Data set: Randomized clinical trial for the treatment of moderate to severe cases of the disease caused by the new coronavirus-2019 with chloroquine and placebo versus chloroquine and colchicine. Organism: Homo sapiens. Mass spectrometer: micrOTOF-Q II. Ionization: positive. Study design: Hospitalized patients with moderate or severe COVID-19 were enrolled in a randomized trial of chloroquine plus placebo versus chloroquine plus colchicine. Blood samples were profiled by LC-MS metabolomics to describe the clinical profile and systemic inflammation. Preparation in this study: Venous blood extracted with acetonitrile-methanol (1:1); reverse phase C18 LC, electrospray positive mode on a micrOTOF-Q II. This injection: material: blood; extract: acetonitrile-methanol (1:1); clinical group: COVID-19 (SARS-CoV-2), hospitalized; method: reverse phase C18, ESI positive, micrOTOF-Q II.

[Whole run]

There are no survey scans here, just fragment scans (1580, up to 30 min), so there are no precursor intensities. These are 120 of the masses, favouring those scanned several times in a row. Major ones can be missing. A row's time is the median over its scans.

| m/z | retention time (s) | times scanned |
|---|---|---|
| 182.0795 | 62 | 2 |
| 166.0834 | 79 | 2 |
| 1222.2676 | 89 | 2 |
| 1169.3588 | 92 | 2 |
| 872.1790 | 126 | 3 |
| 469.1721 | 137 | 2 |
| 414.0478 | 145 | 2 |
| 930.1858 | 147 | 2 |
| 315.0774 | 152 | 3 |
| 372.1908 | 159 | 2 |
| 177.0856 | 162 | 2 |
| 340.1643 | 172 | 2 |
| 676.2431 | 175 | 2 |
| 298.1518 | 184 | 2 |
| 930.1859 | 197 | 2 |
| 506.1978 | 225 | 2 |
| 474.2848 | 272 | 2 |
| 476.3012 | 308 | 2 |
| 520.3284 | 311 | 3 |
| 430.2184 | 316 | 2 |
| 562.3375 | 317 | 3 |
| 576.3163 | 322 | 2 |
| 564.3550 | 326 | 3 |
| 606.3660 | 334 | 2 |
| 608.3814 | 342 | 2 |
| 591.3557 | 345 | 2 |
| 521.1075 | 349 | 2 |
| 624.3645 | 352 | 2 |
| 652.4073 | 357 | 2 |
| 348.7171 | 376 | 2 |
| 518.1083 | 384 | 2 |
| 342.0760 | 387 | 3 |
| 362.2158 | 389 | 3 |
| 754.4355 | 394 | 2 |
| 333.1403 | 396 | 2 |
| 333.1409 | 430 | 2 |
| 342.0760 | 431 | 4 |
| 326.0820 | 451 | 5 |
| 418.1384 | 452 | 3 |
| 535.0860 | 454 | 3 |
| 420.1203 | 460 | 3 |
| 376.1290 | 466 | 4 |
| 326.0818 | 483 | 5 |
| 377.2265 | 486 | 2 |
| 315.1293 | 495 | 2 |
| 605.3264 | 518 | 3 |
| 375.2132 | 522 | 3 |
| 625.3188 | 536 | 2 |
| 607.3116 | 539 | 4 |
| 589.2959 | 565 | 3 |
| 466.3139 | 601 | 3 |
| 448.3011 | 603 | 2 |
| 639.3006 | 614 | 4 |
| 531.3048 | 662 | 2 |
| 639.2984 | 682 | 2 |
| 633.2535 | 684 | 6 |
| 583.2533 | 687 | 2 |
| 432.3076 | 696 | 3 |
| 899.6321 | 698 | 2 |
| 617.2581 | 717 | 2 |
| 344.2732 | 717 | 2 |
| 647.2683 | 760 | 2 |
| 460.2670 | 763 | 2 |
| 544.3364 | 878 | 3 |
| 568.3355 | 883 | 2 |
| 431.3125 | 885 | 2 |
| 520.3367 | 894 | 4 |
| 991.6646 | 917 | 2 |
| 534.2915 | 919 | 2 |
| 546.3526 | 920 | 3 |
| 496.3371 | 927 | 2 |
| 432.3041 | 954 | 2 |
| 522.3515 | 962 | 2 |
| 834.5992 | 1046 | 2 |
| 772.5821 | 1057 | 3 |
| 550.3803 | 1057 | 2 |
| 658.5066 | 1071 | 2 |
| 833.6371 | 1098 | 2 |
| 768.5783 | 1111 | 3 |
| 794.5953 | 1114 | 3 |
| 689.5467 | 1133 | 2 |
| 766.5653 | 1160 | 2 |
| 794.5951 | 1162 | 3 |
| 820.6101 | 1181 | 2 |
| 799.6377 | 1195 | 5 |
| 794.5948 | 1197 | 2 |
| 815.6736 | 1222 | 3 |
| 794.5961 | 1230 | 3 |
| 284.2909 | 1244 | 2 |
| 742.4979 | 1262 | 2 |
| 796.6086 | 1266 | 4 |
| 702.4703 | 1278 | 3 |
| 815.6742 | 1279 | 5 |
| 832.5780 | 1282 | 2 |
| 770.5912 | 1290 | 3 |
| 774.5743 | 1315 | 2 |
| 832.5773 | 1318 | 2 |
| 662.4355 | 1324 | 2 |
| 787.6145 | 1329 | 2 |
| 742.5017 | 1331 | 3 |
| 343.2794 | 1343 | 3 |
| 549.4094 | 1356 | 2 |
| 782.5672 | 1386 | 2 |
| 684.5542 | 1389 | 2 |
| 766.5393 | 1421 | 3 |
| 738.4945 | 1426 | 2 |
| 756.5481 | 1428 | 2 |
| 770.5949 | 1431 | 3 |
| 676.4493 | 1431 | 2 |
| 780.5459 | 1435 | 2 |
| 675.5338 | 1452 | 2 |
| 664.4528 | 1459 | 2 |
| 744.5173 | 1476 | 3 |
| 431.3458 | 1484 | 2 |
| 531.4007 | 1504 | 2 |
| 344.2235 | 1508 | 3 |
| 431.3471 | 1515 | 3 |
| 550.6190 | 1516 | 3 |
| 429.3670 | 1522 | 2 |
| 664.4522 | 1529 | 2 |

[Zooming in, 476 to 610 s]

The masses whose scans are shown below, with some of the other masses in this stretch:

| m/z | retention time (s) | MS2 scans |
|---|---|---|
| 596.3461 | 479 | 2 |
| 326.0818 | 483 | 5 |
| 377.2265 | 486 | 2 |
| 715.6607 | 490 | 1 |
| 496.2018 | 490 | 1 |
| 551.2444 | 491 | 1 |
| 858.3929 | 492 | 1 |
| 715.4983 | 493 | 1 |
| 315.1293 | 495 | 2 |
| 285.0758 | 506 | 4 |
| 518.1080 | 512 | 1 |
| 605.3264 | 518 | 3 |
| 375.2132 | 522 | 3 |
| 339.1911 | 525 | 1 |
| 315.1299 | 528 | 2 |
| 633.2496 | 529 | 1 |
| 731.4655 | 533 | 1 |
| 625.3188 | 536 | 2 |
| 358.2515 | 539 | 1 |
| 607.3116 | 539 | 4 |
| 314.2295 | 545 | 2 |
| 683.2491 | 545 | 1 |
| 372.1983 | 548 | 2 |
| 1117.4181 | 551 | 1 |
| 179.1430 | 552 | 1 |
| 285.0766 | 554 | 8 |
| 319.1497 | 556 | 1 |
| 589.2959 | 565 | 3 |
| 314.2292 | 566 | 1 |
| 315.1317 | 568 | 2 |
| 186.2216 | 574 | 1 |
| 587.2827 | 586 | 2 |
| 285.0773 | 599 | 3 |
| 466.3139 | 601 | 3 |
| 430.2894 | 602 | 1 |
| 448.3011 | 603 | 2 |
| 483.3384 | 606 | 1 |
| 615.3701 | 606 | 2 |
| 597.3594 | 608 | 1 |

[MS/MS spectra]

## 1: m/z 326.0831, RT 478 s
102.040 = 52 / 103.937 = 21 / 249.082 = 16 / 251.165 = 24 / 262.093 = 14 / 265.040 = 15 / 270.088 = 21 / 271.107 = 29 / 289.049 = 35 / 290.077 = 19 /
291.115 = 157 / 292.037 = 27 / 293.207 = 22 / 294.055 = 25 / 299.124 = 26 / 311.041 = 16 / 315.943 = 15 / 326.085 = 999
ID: Tentatively Midazolam, Cc1ncc2n1-c1ccc(Cl)cc1C(c1ccccc1F)=NC2 (C18H13ClFN3, [M+H]+).

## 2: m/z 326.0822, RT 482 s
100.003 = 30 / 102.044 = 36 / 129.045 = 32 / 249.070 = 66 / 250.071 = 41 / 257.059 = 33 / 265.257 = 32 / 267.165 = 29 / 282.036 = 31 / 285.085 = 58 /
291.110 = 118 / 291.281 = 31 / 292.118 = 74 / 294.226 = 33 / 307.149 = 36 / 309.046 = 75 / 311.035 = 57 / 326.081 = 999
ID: Tentative composition C18H14ClFN3+.

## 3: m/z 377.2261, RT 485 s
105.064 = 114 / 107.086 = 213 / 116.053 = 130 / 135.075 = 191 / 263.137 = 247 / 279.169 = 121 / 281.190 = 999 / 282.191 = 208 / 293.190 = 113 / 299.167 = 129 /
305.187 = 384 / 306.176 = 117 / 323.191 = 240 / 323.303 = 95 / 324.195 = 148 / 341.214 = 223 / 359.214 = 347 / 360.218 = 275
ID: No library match. No formula scored well. Mass differences fit H2O to 359.214. Small ions: 107.086 C8H11+.

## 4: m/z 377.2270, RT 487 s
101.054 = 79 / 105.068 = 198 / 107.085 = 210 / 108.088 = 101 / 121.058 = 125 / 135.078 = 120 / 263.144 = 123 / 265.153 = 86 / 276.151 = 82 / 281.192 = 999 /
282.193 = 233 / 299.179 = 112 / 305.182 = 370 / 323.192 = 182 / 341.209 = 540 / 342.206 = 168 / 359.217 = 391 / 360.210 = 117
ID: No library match. Tentative formulas, best first: C17H33N2O7+, score 0.54. If right, neutral C17H32N2O7, [M+H]+. If C17H33N2O7+: fragments: 359.217 C17H31N2O6+, 341.209 C17H29N2O5+, 299.179 C11H27N2O7+, 281.192 C13H29O6+, 265.153 C14H21N2O3+, 107.085 C8H11+, 105.068 C8H9+. Mass differences fit H2O to 359.217, C6H6 to 299.179.

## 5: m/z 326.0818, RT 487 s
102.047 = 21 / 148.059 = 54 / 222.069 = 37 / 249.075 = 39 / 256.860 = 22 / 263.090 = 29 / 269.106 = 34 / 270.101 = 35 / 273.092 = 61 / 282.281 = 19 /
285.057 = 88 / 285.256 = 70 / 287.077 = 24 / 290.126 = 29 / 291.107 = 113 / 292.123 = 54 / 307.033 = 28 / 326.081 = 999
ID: Tentative composition C18H14ClFN3+. A better scan would help confirm this.

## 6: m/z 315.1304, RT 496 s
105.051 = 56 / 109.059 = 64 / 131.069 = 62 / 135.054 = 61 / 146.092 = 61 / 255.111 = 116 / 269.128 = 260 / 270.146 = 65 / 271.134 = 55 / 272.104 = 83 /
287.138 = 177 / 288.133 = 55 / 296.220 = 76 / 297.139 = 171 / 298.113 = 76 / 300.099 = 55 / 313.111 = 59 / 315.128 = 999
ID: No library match. No formula scored well. Mass differences fit C2H4O2 to 255.111.

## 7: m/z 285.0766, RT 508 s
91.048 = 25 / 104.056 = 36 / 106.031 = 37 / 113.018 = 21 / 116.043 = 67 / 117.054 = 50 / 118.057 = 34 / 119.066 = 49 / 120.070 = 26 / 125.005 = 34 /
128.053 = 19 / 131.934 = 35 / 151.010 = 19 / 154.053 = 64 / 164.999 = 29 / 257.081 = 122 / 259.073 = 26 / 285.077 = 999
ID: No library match. No formula scored well. Mass differences fit CO to 257.081. Small ions: 117.054 C5H9O3+.

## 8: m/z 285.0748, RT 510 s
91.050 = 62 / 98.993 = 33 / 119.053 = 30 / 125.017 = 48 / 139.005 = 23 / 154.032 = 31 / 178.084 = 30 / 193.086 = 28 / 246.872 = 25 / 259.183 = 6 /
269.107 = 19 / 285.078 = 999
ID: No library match. No formula scored well.

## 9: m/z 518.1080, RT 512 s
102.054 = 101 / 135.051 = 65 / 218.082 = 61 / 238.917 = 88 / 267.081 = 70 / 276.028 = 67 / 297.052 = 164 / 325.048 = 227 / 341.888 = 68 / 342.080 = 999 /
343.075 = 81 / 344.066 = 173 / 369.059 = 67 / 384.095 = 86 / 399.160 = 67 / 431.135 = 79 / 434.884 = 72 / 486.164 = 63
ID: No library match. No formula scored well. Mass differences fit C6H8O6 to 342.080. Small ions: 102.054 C4H8NO2+.

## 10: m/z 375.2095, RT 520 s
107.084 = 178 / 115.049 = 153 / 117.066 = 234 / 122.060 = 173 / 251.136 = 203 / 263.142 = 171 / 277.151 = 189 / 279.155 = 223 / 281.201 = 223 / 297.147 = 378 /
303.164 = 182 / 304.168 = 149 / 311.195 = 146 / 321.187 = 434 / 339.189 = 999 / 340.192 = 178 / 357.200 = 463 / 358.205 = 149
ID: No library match. Tentative formulas, best first: C21H28FN2O3+, score 0.49. Mass differences fit H2O to 357.200, 2 H2O to 339.189, CH2O2 + H2O to 311.195.

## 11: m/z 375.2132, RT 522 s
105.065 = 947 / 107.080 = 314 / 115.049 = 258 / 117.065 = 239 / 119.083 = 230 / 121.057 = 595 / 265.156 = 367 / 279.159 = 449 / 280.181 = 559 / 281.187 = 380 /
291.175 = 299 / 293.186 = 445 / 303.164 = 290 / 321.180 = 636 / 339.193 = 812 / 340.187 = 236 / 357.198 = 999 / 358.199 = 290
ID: The ion is C22H31O5+. A better scan would help confirm this. Much of the strong signal is not assigned to this ion.

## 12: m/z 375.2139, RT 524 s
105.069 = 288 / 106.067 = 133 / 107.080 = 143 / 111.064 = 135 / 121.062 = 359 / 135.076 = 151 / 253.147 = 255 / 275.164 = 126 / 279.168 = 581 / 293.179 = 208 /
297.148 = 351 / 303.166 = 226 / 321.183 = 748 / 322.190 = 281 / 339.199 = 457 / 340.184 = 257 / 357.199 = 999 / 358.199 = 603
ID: C22H31O5+; most likely C22H30O5 as [M+H]+. No structure assigned. Much of the strong signal is not assigned to this ion.

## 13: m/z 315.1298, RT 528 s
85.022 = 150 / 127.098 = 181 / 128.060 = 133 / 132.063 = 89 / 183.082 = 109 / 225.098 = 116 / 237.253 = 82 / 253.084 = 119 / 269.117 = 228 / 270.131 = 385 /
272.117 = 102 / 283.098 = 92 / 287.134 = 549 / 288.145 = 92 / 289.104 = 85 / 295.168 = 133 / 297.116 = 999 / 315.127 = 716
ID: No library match. No formula scored well. Mass differences fit CO to 287.134. Small ions: 132.063 C5H10NO3+.

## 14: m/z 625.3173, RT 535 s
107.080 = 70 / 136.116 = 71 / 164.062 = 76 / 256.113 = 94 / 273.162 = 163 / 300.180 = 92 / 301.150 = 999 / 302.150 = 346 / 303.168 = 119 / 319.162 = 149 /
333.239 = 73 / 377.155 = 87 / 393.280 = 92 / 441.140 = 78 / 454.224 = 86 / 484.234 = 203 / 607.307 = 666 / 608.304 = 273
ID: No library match. No formula scored well. Mass differences fit H2O to 607.307. Small ions: 107.080 C3H11N2O2+.

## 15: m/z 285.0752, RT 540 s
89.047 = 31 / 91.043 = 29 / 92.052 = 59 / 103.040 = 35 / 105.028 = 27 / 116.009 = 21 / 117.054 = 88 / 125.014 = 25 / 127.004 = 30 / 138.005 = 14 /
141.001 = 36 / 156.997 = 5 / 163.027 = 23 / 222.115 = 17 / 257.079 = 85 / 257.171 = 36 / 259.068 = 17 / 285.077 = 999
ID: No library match. No formula scored well. Mass differences fit CO to 257.079. Small ions: 117.054 C5H9O3+.

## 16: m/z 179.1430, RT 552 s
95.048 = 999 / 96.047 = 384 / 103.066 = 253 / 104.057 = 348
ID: C12H19O+; most likely C12H18O as [M+H]+. No structure assigned.
Peak formulas, by exact mass: m/z 95.048 C6H7O+
Candidates for C12H18O [M+H]+, with the chance of each: Propofol, CC(C)c1cccc(C(C)C)c1O: 32% | other: 68%

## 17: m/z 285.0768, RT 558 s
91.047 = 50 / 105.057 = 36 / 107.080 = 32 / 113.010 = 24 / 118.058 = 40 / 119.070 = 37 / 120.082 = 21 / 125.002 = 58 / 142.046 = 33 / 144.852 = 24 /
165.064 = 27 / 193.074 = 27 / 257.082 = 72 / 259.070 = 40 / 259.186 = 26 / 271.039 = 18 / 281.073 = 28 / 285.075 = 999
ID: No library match. No formula scored well. Mass differences fit CO to 257.082. Small ions: 119.070 C5H11O3+, 107.080 C3H11N2O2+.

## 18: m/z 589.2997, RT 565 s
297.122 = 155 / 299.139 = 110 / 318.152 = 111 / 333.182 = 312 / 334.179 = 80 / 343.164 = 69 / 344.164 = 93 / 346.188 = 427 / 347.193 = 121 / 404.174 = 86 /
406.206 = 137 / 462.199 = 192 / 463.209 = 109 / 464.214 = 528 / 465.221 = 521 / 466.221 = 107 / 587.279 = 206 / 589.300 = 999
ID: Tentative composition C33H41N4O6+. The call may need more than this one scan.
Peak formulas, by exact mass: m/z 297.122 C17H17N2O3+ | m/z 299.139 C17H19N2O3+ | m/z 334.179 C22H24NO2+ | m/z 343.164 C19H23N2O4+ | m/z 344.164 C23H22NO2+ | m/z 346.188 C22H24N3O+ | m/z 462.199 C26H28N3O5+ | m/z 463.209 C28H31O6+ | m/z 464.214 C26H30N3O5+ | m/z 589.300 precursor
Candidates for C33H40N4O6 [M+H]+, with the chance of each: C=CC1=C(C)C(Cc2[nH]c(Cc3[nH]c(CC4NC(=O)C(C)=C4C=C)c(C)c3CCC(=O)O)c(CCC(=O)O)c2C)NC1=O: 12% | other: 88%

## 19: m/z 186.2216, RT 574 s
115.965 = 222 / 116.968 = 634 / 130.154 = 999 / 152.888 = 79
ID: Tentative composition C12H28N+. Much of the strong signal is not assigned to this ion.

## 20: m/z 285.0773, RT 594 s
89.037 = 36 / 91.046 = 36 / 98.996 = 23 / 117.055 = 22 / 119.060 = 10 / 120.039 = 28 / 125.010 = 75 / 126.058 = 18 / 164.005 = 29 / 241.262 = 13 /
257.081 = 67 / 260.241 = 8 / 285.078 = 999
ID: Tentative composition C16H14ClN2O+. A better scan would help confirm this.

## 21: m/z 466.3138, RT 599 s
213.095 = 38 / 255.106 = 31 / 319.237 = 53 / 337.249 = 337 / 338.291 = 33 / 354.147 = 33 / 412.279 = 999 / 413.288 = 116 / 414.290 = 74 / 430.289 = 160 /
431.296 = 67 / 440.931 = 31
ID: The ion is C26H44NO6+.
Peak formulas, by exact mass: m/z 337.249 C24H33O+ | m/z 413.288 C23H41O6+

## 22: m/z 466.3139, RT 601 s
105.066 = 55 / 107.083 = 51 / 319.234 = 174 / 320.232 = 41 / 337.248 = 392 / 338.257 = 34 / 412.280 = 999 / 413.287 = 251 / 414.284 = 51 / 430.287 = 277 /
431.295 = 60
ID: Tentatively glycocholic acid, CC(CCC(=O)NCC(=O)O)C1CCC2C3C(O)CC4CC(O)CCC4(C)C3CC(O)C12C (C26H43NO6, [M+H]+). Likely class: Steroids and steroid derivatives.
Peak formulas, by exact mass: m/z 413.287 C23H41O6+
Candidates for C26H43NO6 [M+H]+, with the chance of each: glycocholic acid, CC(CCC(=O)NCC(=O)O)C1CCC2C3C(O)CC4CC(O)CCC4(C)C3CC(O)C12C: 58% | CC(CCC(=O)NCC(=O)O)C1CCC2C3(O)CCC4CC(O)CCC4(C)C3CC(O)C12C: 12% | other: 30%

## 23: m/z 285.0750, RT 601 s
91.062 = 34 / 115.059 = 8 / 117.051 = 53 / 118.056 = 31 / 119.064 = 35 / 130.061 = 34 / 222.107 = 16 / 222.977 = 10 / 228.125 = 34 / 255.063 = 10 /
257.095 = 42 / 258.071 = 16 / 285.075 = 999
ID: Tentative composition C16H14ClN2O+. A better scan would help confirm this.

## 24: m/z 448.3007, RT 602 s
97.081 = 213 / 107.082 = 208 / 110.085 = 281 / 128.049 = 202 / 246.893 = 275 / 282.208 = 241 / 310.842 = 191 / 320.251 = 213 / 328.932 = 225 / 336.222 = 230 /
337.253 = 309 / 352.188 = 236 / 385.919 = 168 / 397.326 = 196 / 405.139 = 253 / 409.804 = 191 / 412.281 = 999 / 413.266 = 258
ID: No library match. No formula scored well. Mass differences fit H2O + NH3 to 413.266, 2 H2O to 412.281. Small ions: 128.049 C9H6N+.

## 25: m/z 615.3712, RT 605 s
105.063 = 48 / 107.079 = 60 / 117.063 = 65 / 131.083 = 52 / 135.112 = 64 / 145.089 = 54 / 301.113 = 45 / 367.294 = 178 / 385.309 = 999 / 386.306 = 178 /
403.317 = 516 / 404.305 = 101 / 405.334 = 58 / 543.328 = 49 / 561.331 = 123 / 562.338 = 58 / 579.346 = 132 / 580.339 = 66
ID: C32H55O11+; most likely C32H54O11 as [M+H]+. No structure assigned.
Peak formulas, by exact mass: m/z 301.113 C10H21O10+ | m/z 385.309 C26H41O2+ | m/z 403.317 C26H43O3+ | m/z 405.334 C26H45O3+ | m/z 543.328 C32H47O7+ | m/z 579.346 C32H51O9+

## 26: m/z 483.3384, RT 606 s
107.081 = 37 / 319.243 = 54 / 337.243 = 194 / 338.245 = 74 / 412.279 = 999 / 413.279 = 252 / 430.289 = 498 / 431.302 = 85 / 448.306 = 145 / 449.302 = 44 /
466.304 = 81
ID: Tentative composition C26H47N2O6+. This ion alone may not settle the call.
Peak formulas, by exact mass: m/z 319.243 C24H31+ | m/z 413.279 C25H37N2O3+ | m/z 448.306 C26H42NO5+ | m/z 449.302 C25H41N2O5+

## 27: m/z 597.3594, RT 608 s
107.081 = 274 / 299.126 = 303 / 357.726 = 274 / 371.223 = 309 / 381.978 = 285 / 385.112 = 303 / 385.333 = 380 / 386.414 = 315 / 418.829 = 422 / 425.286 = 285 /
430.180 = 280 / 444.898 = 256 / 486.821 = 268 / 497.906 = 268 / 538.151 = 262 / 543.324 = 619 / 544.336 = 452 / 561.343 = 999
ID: Tentative composition C32H53O10+. A better scan would help confirm this. Much of the strong signal is not assigned to this ion.

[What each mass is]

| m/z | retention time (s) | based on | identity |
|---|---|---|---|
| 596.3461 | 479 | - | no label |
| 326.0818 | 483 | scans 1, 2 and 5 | tentatively Midazolam, C18H13ClFN3 [M+H]+ |
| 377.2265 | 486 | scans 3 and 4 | no label |
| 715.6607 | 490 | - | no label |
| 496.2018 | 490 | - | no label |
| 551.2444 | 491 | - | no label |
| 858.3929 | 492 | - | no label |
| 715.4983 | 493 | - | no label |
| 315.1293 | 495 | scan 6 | no label |
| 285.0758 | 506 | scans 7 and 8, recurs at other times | no label (perhaps background, or a peak's tail) |
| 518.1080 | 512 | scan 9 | no label |
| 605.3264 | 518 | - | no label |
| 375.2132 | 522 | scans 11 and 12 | probably C22H30O5 [M+H]+ (the spectrum may be mixed) |
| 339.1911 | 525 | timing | probably [M+H-2H2O]+ of the molecule that gives 375.2132 (C22H30O5) |
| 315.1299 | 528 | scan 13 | no label |
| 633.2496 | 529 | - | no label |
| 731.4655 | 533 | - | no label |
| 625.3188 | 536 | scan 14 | no label |
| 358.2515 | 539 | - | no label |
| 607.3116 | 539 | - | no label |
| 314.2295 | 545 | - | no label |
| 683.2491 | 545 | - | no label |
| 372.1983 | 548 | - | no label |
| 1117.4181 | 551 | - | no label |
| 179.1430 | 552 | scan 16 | probably C12H18O [M+H]+ |
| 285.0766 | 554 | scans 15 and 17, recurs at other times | no label (perhaps background, or a peak's tail) |
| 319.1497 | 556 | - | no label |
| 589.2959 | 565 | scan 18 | tentatively C33H41N4O6+ |
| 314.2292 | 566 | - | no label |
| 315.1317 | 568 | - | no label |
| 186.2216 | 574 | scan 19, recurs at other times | tentatively C12H28N+ (the spectrum may be mixed) (perhaps background, or a peak's tail) |
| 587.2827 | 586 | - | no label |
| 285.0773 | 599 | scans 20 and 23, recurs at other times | tentatively C16H14ClN2O+ (perhaps background, or a peak's tail) |
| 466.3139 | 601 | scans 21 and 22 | tentatively glycocholic acid, C26H43NO6 [M+H]+ |
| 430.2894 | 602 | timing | probably [M+H-2H2O]+ of the molecule that gives 466.3139 (tentatively glycocholic acid) |
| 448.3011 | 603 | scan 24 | no label |
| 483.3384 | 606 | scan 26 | tentatively C26H47N2O6+ |
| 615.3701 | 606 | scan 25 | probably C32H54O11 [M+H]+ |
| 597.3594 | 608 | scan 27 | tentatively C32H53O10+ (the spectrum may be mixed) |

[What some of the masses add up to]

- At 522 s, 2 masses probably come from one molecule, C22H30O5: 375.2132 [M+H]+ and 339.1911 [M+H-2H2O]+.
- At 601 s, 2 masses probably come from one molecule, tentatively glycocholic acid (C26H43NO6): 466.3139 [M+H]+ and 430.2894 [M+H-2H2O]+.